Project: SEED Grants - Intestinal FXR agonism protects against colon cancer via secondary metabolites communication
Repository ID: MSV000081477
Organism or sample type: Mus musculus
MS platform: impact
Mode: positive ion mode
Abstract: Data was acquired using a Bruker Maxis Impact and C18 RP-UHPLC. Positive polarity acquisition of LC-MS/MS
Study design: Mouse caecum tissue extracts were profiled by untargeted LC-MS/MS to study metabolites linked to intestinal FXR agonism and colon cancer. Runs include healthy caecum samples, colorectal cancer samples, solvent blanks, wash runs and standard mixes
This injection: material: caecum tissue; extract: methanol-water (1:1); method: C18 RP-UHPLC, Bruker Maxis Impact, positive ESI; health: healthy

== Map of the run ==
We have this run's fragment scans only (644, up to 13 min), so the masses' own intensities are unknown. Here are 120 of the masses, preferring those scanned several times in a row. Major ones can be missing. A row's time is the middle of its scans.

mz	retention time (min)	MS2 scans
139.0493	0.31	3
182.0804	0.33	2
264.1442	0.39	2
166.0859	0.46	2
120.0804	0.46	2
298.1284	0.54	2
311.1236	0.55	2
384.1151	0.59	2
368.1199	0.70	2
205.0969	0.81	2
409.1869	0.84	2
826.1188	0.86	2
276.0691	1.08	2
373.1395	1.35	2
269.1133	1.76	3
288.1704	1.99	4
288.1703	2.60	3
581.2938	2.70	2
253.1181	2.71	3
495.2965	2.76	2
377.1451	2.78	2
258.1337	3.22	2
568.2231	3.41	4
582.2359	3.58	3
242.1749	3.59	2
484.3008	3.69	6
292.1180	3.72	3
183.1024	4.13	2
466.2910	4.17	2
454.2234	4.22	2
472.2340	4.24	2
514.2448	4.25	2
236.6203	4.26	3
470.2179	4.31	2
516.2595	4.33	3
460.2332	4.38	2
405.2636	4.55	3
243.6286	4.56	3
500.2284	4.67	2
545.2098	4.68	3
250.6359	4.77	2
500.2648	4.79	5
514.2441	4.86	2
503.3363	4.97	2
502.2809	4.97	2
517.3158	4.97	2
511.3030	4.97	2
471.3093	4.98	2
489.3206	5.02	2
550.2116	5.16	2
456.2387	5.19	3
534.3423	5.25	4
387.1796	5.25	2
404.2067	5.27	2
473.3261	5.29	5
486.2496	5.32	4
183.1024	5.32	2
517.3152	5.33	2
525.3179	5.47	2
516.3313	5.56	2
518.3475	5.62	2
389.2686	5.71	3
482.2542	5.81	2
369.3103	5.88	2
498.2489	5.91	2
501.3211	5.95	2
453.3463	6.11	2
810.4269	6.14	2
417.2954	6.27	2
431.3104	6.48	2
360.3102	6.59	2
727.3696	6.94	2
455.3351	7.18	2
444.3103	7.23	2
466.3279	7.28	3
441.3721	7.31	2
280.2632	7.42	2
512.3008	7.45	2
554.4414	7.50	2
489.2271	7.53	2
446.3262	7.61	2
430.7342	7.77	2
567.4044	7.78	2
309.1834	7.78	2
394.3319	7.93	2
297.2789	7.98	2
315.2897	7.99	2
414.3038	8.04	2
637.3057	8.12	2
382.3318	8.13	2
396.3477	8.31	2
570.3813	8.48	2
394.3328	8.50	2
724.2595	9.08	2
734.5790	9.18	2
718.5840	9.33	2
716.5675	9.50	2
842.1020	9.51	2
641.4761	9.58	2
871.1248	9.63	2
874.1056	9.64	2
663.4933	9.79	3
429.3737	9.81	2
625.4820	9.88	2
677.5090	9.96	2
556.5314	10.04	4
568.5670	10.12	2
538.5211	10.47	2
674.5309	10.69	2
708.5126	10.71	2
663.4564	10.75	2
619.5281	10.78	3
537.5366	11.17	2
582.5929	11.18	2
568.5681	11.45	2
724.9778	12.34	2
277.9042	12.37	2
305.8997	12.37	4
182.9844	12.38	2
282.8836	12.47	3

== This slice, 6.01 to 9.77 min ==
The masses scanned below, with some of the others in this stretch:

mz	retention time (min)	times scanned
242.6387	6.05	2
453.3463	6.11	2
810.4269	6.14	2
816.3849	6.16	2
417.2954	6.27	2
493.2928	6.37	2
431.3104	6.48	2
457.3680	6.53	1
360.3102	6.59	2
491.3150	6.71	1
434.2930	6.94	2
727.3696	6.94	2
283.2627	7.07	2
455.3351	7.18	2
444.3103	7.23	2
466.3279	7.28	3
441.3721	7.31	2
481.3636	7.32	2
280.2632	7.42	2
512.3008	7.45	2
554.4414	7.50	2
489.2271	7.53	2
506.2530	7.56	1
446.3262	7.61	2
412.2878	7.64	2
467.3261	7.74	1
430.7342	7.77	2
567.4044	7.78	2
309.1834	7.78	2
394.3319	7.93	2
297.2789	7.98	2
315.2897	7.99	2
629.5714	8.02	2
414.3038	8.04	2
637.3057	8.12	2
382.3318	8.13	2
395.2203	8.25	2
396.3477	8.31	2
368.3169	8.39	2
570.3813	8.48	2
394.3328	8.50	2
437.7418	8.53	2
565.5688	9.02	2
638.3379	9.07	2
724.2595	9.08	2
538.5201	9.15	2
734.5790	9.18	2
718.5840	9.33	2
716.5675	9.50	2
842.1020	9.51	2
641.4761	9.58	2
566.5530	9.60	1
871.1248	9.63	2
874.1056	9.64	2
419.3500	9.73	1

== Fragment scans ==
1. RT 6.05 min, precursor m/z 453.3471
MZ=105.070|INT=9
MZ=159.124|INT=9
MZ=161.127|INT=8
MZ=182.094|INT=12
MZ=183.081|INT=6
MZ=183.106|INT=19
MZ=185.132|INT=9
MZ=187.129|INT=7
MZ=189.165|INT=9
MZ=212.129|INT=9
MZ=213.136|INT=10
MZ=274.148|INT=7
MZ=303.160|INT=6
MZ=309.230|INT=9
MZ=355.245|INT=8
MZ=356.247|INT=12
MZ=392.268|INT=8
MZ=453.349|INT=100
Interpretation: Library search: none. No formula scored well. Fragments with one fitting formula: 105.070 C8H9+.

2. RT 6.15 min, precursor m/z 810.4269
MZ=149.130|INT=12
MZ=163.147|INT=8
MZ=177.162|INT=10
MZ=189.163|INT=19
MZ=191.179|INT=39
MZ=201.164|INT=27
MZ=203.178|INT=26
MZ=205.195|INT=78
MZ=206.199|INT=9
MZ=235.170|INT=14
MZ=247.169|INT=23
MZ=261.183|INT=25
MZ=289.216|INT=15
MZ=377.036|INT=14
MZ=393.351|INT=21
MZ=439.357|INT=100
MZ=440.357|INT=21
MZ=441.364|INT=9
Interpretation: Ion formula probably C41H64NO15+.
Chance of each structure for C41H60O15 [M+NH4]+: Betavulgaroside II, CC1(C)CCC2(C(=O)O)CCC3(C)C(=CCC4C5(C)CCC(OC6OC(C(=O)O)C7OC(O)(C(=O)O)C(OCC(=O)O)OC7C6O)C(C)(C)C5CCC43C)C2C1 (0.19); CC1(C)CCC2(C(=O)OC3OC(C(=O)O)C(O)C(O)C3O)CCC3(C)C(=CCC4C5(C)CCC(OC6OC(C(=O)O)C(=O)OC6O)C(C)(C)C5CCC43C)C2C1 (in silico) (0.03); other (0.78)
Fragment ions: m/z 163.147 C12H19+; m/z 177.162 C13H21+; m/z 189.163 C14H21+; m/z 191.179 C14H23+; m/z 201.164 C15H21+; m/z 203.178 C15H23+; m/z 205.195 C15H25+; m/z 235.170 C15H23O2+; m/z 247.169 C16H23O2+; m/z 261.183 C17H25O2+; m/z 289.216 C19H29O2+; m/z 393.351 C29H45+; m/z 439.357 C30H47O2+

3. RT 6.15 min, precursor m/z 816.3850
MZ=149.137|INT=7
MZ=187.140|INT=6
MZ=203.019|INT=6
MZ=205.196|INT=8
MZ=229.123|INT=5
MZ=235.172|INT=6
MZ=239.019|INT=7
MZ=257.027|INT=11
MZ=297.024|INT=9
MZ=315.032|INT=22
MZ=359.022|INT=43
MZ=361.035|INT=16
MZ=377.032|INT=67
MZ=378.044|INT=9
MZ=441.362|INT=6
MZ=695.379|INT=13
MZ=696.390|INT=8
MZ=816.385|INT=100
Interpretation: Ion formula probably C41H60NaO15+. The selected precursor is its M+1 isotope peak.

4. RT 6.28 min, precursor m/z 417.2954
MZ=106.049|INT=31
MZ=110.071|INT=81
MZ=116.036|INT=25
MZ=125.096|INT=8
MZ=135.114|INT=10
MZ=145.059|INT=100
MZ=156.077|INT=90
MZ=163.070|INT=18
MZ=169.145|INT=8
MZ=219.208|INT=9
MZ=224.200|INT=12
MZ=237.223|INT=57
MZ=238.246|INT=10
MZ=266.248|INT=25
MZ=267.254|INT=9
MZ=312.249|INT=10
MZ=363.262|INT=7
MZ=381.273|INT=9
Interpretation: Ion formula C21H41N2O6+; adduct and structure open. A better scan would help confirm this.

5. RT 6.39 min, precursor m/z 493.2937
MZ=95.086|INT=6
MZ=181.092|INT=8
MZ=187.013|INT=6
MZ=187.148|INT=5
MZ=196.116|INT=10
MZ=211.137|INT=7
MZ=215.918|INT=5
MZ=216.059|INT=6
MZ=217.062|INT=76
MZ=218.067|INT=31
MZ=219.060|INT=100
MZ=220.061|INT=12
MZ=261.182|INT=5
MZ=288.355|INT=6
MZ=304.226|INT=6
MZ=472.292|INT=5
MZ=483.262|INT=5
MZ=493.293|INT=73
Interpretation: Ion formula probably C29H42NaO5+. This ion alone may not settle the call.

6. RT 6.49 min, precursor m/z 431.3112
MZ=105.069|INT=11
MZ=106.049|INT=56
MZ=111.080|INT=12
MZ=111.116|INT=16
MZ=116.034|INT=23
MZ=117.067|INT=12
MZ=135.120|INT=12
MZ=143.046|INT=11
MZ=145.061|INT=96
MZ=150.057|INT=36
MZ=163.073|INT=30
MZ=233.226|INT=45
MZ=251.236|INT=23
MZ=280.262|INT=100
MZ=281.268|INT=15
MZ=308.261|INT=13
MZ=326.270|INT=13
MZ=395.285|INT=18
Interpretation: Tentatively N-3-hydroxy-13-methyl-hexadecanoyl glycyl-serine, CC(C)CCCCCCCCCCCC(O)CC(=O)NCC(=O)NC(CO)C(=O)O or a related isomer (C22H42N2O6, [M+H]+).
Fragment ions: m/z 105.069 C8H9+; m/z 106.049 C3H8NO3+; m/z 111.080 C7H11O+; m/z 111.116 C8H15+; m/z 116.034 C4H6NO3+; m/z 145.061 C5H9N2O3+; m/z 233.226 C17H29+; m/z 251.236 C17H31O+; m/z 280.262 C18H34NO+; m/z 326.270 C19H36NO3+

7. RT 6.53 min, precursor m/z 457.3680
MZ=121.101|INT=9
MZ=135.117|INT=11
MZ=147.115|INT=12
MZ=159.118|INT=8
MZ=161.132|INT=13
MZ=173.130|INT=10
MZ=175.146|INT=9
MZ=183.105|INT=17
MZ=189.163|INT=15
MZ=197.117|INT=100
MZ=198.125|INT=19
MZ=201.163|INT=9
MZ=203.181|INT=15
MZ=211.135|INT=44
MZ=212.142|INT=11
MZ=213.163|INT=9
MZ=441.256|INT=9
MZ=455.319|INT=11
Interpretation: Ion formula C30H49O3+; adduct and structure open.
Fragment ions: m/z 121.101 C9H13+; m/z 135.117 C10H15+; m/z 161.132 C12H17+; m/z 189.163 C14H21+; m/z 197.117 C11H17O3+; m/z 201.163 C15H21+; m/z 213.163 C16H21+

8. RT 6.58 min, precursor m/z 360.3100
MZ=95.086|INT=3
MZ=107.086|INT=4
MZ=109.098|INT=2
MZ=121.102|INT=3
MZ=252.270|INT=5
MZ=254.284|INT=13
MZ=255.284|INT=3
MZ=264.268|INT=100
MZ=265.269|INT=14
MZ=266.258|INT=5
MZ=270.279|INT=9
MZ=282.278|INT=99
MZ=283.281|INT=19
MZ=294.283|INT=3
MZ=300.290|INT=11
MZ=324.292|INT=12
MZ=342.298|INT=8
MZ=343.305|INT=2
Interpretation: Ion formula C20H42NO4+; adduct and structure open.
Fragment ions: m/z 254.284 C17H36N+; m/z 264.268 C18H34N+; m/z 270.279 C17H36NO+ loss of C3H6O3; m/z 282.278 C18H36NO+ loss of C2H6O3; m/z 300.290 C18H38NO2+ loss of C2H4O2; m/z 342.298 C20H40NO3+ loss of H2O

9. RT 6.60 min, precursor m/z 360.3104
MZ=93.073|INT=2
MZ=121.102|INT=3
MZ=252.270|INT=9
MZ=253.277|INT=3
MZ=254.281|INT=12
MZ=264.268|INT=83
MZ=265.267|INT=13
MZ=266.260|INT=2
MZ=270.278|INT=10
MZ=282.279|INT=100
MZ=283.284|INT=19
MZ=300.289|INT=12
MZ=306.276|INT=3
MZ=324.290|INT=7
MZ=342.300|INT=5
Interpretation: A weak lead: Cer 20:0;O3, C20H41NO4, [M+H]+.
Fragment ions: m/z 264.268 C18H34N+; m/z 270.278 C17H36NO+ loss of C3H6O3; m/z 282.279 C18H36NO+ loss of C2H6O3; m/z 300.289 C18H38NO2+ loss of C2H4O2; m/z 324.290 C20H38NO2+ loss of 2 H2O; m/z 342.300 C20H40NO3+ loss of H2O

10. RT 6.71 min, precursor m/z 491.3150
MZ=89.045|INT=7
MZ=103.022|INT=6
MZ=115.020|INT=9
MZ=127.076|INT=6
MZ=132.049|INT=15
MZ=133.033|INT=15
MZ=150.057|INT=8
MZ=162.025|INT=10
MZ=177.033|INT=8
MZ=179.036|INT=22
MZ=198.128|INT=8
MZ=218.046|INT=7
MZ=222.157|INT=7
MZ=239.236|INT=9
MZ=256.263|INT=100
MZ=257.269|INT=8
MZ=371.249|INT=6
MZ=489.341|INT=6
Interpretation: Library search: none. No formula scored well. Fragments with one fitting formula: 127.076 C7H11O2+.

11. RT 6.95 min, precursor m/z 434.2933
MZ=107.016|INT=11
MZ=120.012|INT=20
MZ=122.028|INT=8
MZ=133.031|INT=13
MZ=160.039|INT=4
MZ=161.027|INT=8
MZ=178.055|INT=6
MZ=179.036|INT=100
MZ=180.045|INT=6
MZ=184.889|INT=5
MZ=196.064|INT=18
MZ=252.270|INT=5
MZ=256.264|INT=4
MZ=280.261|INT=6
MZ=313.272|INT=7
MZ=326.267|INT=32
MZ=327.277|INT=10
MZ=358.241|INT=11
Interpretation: Tentatively CCCCCCCCCCCCCCCC(=O)NC(CSCC(O)CO)C(=O)O or a related isomer (C22H43NO5S, [M+H]+).
Fragment ions: m/z 107.016 C3H7O2S+; m/z 122.028 C3H8NO2S+; m/z 133.031 C5H9O2S+; m/z 161.027 C6H9O3S+; m/z 179.036 C6H11O4S+; m/z 196.064 C6H14NO4S+; m/z 256.264 C16H34NO+; m/z 313.272 C19H37O3+; m/z 326.267 C19H36NO3+; m/z 358.241 C19H36NO3S+ loss of C3H8O2

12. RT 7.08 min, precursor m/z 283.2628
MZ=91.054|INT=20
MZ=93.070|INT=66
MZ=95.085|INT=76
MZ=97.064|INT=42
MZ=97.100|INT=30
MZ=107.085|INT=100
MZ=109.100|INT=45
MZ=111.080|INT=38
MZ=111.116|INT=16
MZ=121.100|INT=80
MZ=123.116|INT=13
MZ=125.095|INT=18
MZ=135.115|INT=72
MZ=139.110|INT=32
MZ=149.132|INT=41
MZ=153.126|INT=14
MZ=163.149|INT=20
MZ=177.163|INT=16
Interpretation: Ion C18H35O2+, likely [M+H]+ of C18H34O2; structure open. Class: Fatty Acyls.
Fragment ions: m/z 91.054 C7H7+; m/z 93.070 C7H9+; m/z 95.085 C7H11+; m/z 97.064 C6H9O+; m/z 97.100 C7H13+; m/z 107.085 C8H11+; m/z 109.100 C8H13+; m/z 111.080 C7H11O+; m/z 111.116 C8H15+; m/z 121.100 C9H13+; m/z 123.116 C9H15+; m/z 139.110 C9H15O+; m/z 149.132 C11H17+

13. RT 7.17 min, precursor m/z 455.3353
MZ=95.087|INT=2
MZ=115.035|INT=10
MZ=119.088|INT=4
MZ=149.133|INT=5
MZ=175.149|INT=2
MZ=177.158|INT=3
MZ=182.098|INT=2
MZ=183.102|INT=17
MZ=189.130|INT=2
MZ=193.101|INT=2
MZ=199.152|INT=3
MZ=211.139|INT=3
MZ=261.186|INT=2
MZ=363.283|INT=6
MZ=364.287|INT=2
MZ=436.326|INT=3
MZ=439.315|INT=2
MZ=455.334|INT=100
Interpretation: Ion formula probably C24H48NaO6+. A better scan would help confirm this.

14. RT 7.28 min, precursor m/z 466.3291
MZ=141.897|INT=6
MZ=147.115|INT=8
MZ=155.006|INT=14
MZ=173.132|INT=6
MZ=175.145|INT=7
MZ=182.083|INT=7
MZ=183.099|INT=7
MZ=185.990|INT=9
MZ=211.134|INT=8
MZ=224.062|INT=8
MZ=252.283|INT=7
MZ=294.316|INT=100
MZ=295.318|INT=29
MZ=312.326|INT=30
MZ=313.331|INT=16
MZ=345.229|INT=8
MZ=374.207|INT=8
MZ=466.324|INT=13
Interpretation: Probably LPE O-18:1, C23H48NO6P, as [M+H]+.
Fragment ions: m/z 173.132 C13H17+; m/z 294.316 C20H40N+; m/z 312.326 C20H42NO+; m/z 466.324 C23H49NO6P+ (precursor)

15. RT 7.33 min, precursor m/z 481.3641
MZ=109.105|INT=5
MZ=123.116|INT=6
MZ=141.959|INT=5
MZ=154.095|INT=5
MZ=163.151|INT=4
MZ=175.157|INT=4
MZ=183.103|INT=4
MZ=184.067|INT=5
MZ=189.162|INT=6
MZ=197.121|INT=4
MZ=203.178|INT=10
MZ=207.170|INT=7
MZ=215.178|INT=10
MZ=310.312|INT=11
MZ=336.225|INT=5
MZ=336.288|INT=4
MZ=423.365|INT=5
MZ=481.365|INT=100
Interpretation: Ion formula C30H50NaO3+; adduct and structure open. A better scan would help confirm this.

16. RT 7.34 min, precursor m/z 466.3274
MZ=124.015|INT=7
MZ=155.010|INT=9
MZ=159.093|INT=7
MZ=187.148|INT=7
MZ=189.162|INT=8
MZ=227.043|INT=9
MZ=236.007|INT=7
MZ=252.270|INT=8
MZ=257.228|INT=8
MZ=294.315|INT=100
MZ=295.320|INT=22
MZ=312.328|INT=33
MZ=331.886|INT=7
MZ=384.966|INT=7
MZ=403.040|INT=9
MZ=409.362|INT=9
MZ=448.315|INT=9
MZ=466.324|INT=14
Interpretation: Probably LPE O-18:1, C23H48NO6P, as [M+H]+. A better scan would help confirm this.
Fragment ions: m/z 124.015 C2H7NO3P+; m/z 155.010 C3H8O5P+; m/z 187.148 C14H19+; m/z 294.315 C20H40N+; m/z 448.315 C23H47NO5P+ loss of H2O; m/z 466.324 C23H49NO6P+ (precursor)

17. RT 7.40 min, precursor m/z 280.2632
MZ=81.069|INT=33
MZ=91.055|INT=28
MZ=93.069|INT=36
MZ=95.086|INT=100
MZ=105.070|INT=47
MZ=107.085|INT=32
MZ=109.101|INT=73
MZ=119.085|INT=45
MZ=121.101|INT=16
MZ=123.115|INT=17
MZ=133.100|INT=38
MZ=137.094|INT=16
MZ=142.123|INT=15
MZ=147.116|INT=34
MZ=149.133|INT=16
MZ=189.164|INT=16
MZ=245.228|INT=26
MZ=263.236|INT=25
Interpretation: Probably FA 18:2 amide, C18H33NO, as [M+H]+.
Fragment ions: m/z 81.069 C6H9+; m/z 91.055 C7H7+; m/z 93.069 C7H9+; m/z 95.086 C7H11+; m/z 105.070 C8H9+; m/z 107.085 C8H11+; m/z 109.101 C8H13+; m/z 119.085 C9H11+; m/z 121.101 C9H13+; m/z 142.123 C8H16NO+; m/z 147.116 C11H15+; m/z 149.133 C11H17+; m/z 263.236 C18H31O+ loss of NH3

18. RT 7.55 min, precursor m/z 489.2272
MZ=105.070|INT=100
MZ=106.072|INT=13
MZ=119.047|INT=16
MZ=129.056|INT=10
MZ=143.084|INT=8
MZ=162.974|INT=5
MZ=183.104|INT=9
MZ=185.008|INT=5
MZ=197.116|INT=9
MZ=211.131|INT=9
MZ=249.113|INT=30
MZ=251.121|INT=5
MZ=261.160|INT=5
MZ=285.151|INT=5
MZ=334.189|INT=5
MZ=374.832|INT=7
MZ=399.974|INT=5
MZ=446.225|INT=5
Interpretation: Ion formula probably C30H33O6+. This ion alone may not settle the call.
Fragment ions: m/z 105.070 C8H9+; m/z 185.008 C7H5O6+; m/z 197.116 C11H17O3+; m/z 211.131 C12H19O3+; m/z 249.113 C14H17O4+

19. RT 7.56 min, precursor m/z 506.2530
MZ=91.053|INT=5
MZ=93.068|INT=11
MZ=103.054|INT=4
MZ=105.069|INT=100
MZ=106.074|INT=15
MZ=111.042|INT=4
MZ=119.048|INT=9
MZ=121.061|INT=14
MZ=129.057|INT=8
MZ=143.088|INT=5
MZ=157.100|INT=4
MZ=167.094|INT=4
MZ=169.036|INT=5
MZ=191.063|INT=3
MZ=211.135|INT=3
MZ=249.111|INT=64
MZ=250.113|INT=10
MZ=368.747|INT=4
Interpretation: Tentatively Cc1ccc(C2OCC(C3OC(c4ccc(C)cc4)OC4COC(c5ccc(C)cc5)OC43)O2)cc1 or a related isomer (C30H32O6, [M+NH4]+).
Chance of each structure for C30H32O6 [M+NH4]+: Cc1ccc(C2OCC(C3OC(c4ccc(C)cc4)OC4COC(c5ccc(C)cc5)OC43)O2)cc1 (0.19); other (0.81)
Fragment ions: m/z 103.054 C8H7+; m/z 105.069 C8H9+; m/z 119.048 C8H7O+; m/z 249.111 C14H17O4+

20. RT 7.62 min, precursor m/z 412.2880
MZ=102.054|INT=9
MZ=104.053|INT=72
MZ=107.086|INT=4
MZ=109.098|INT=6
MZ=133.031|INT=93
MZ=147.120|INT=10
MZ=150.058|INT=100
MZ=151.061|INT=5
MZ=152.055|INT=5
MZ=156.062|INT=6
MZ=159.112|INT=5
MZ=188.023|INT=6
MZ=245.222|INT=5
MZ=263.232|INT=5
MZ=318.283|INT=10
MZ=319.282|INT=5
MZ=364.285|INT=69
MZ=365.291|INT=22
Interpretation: A weak lead: FA 18:2 amide of methionine, C23H41NO3S, [M+H]+.
Fragment ions: m/z 102.054 C4H8NO2+; m/z 104.053 C4H10NS+; m/z 107.086 C8H11+; m/z 133.031 C5H9O2S+; m/z 147.120 C8H19S+; m/z 150.058 C5H12NO2S+; m/z 364.285 C22H38NO3+ loss of CH4S

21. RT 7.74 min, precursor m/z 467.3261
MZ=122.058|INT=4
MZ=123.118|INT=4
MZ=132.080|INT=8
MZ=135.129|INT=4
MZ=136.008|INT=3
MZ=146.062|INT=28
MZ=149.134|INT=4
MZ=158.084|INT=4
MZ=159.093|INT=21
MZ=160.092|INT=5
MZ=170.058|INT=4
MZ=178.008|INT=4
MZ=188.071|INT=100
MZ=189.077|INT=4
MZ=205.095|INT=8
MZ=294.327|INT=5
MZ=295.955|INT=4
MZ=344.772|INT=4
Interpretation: A weak lead: FA 18:2 amide of tryptophan, C29H42N2O3, [M+H]+. A better scan would help confirm this.
Fragment ions: m/z 132.080 C9H10N+; m/z 188.071 C11H10NO2+

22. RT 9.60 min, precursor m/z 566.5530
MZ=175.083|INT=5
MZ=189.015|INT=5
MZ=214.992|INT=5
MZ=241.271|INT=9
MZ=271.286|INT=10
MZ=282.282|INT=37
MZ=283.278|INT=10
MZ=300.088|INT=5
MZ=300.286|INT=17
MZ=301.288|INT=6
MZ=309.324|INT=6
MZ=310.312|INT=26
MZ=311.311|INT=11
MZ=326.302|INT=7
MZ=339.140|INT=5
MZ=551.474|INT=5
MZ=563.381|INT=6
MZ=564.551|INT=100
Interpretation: Ion formula probably C36H72NO3+. A better scan would help confirm this. Much of the strong signal is not assigned to this ion.

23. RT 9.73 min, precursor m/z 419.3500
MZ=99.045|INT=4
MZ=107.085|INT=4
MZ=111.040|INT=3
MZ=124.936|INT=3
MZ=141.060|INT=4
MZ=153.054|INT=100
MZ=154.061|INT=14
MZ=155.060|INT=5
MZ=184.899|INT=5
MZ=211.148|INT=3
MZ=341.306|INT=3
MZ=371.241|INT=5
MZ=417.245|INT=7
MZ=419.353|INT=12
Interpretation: Ion formula probably C27H47O3+. A better scan would help confirm this.
Fragment ions: m/z 107.085 C8H11+; m/z 153.054 C8H9O3+; m/z 419.353 C27H47O3+ (precursor)

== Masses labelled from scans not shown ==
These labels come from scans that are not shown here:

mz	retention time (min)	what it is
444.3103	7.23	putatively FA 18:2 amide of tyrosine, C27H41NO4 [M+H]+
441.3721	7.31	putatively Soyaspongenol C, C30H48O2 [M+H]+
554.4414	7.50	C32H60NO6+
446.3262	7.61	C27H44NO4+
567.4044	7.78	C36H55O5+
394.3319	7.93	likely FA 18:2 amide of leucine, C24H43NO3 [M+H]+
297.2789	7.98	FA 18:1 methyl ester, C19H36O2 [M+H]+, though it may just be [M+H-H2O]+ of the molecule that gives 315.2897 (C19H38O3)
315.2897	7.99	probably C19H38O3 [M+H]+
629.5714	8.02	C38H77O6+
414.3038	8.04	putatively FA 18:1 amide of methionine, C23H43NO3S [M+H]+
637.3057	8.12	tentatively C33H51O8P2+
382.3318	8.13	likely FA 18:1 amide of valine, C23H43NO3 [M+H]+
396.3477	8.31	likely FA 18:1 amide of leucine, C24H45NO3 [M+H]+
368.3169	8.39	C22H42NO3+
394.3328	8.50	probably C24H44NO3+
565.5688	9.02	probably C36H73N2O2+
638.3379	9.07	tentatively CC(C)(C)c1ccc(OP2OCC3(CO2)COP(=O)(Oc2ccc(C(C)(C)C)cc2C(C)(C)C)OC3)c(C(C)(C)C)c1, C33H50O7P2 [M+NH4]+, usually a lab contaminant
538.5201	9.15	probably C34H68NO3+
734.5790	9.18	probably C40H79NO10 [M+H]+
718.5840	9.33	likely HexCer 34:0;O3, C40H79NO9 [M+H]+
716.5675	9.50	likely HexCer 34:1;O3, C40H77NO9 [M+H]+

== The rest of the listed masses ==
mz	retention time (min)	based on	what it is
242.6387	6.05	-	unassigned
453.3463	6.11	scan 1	unassigned
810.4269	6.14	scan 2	tentatively C41H64NO15+
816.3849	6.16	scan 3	perhaps an isotope peak of C41H60NaO15+
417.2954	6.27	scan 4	probably C21H41N2O6+
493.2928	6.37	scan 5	tentatively C29H42NaO5+
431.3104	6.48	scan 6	tentatively N-3-hydroxy-13-methyl-hexadecanoyl glycyl-serine or an isomer, C22H42N2O6 [M+H]+
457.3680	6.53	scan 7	C30H49O3+
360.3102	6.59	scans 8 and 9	tentatively Cer 20:0;O3, C20H41NO4 [M+H]+
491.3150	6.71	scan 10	unassigned
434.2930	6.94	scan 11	tentatively CCCCCCCCCCCCCCCC(=O)NC(CSCC(O)CO)C(=O)O or an isomer, C22H43NO5S [M+H]+
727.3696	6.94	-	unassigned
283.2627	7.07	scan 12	probably C18H34O2 [M+H]+
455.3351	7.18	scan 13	tentatively C24H48NaO6+
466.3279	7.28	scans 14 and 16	likely LPE O-18:1, C23H48NO6P [M+H]+
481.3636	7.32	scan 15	probably C30H50NaO3+
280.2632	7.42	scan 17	likely FA 18:2 amide, C18H33NO [M+H]+
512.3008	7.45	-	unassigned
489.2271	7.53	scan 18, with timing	probably [M+H]+ of the molecule that gives 506.2530 (C30H32O6), usually a lab contaminant
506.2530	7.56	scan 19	tentatively Cc1ccc(C2OCC(C3OC(c4ccc(C)cc4)OC4COC(c5ccc(C)cc5)OC43)O2)cc1 or an isomer, C30H32O6 [M+NH4]+, usually a lab contaminant
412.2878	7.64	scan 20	tentatively FA 18:2 amide of methionine, C23H41NO3S [M+H]+
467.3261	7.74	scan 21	tentatively FA 18:2 amide of tryptophan, C29H42N2O3 [M+H]+
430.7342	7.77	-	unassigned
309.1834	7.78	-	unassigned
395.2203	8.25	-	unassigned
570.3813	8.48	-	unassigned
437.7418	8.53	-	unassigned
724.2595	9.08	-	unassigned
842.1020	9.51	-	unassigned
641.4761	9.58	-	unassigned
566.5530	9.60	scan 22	tentatively C36H72NO3+ (the spectrum may be mixed)
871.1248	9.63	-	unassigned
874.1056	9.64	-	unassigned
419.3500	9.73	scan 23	tentatively C27H47O3+

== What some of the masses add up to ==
- At 7.56 min, 2 masses probably come from one molecule, tentatively Cc1ccc(C2OCC(C3OC(c4ccc(C)cc4)OC4COC(c5ccc(C)cc5)OC43)O2)cc1 or an isomer (C30H32O6), usually a lab contaminant: 506.2530 [M+NH4]+ and 489.2271 [M+H]+.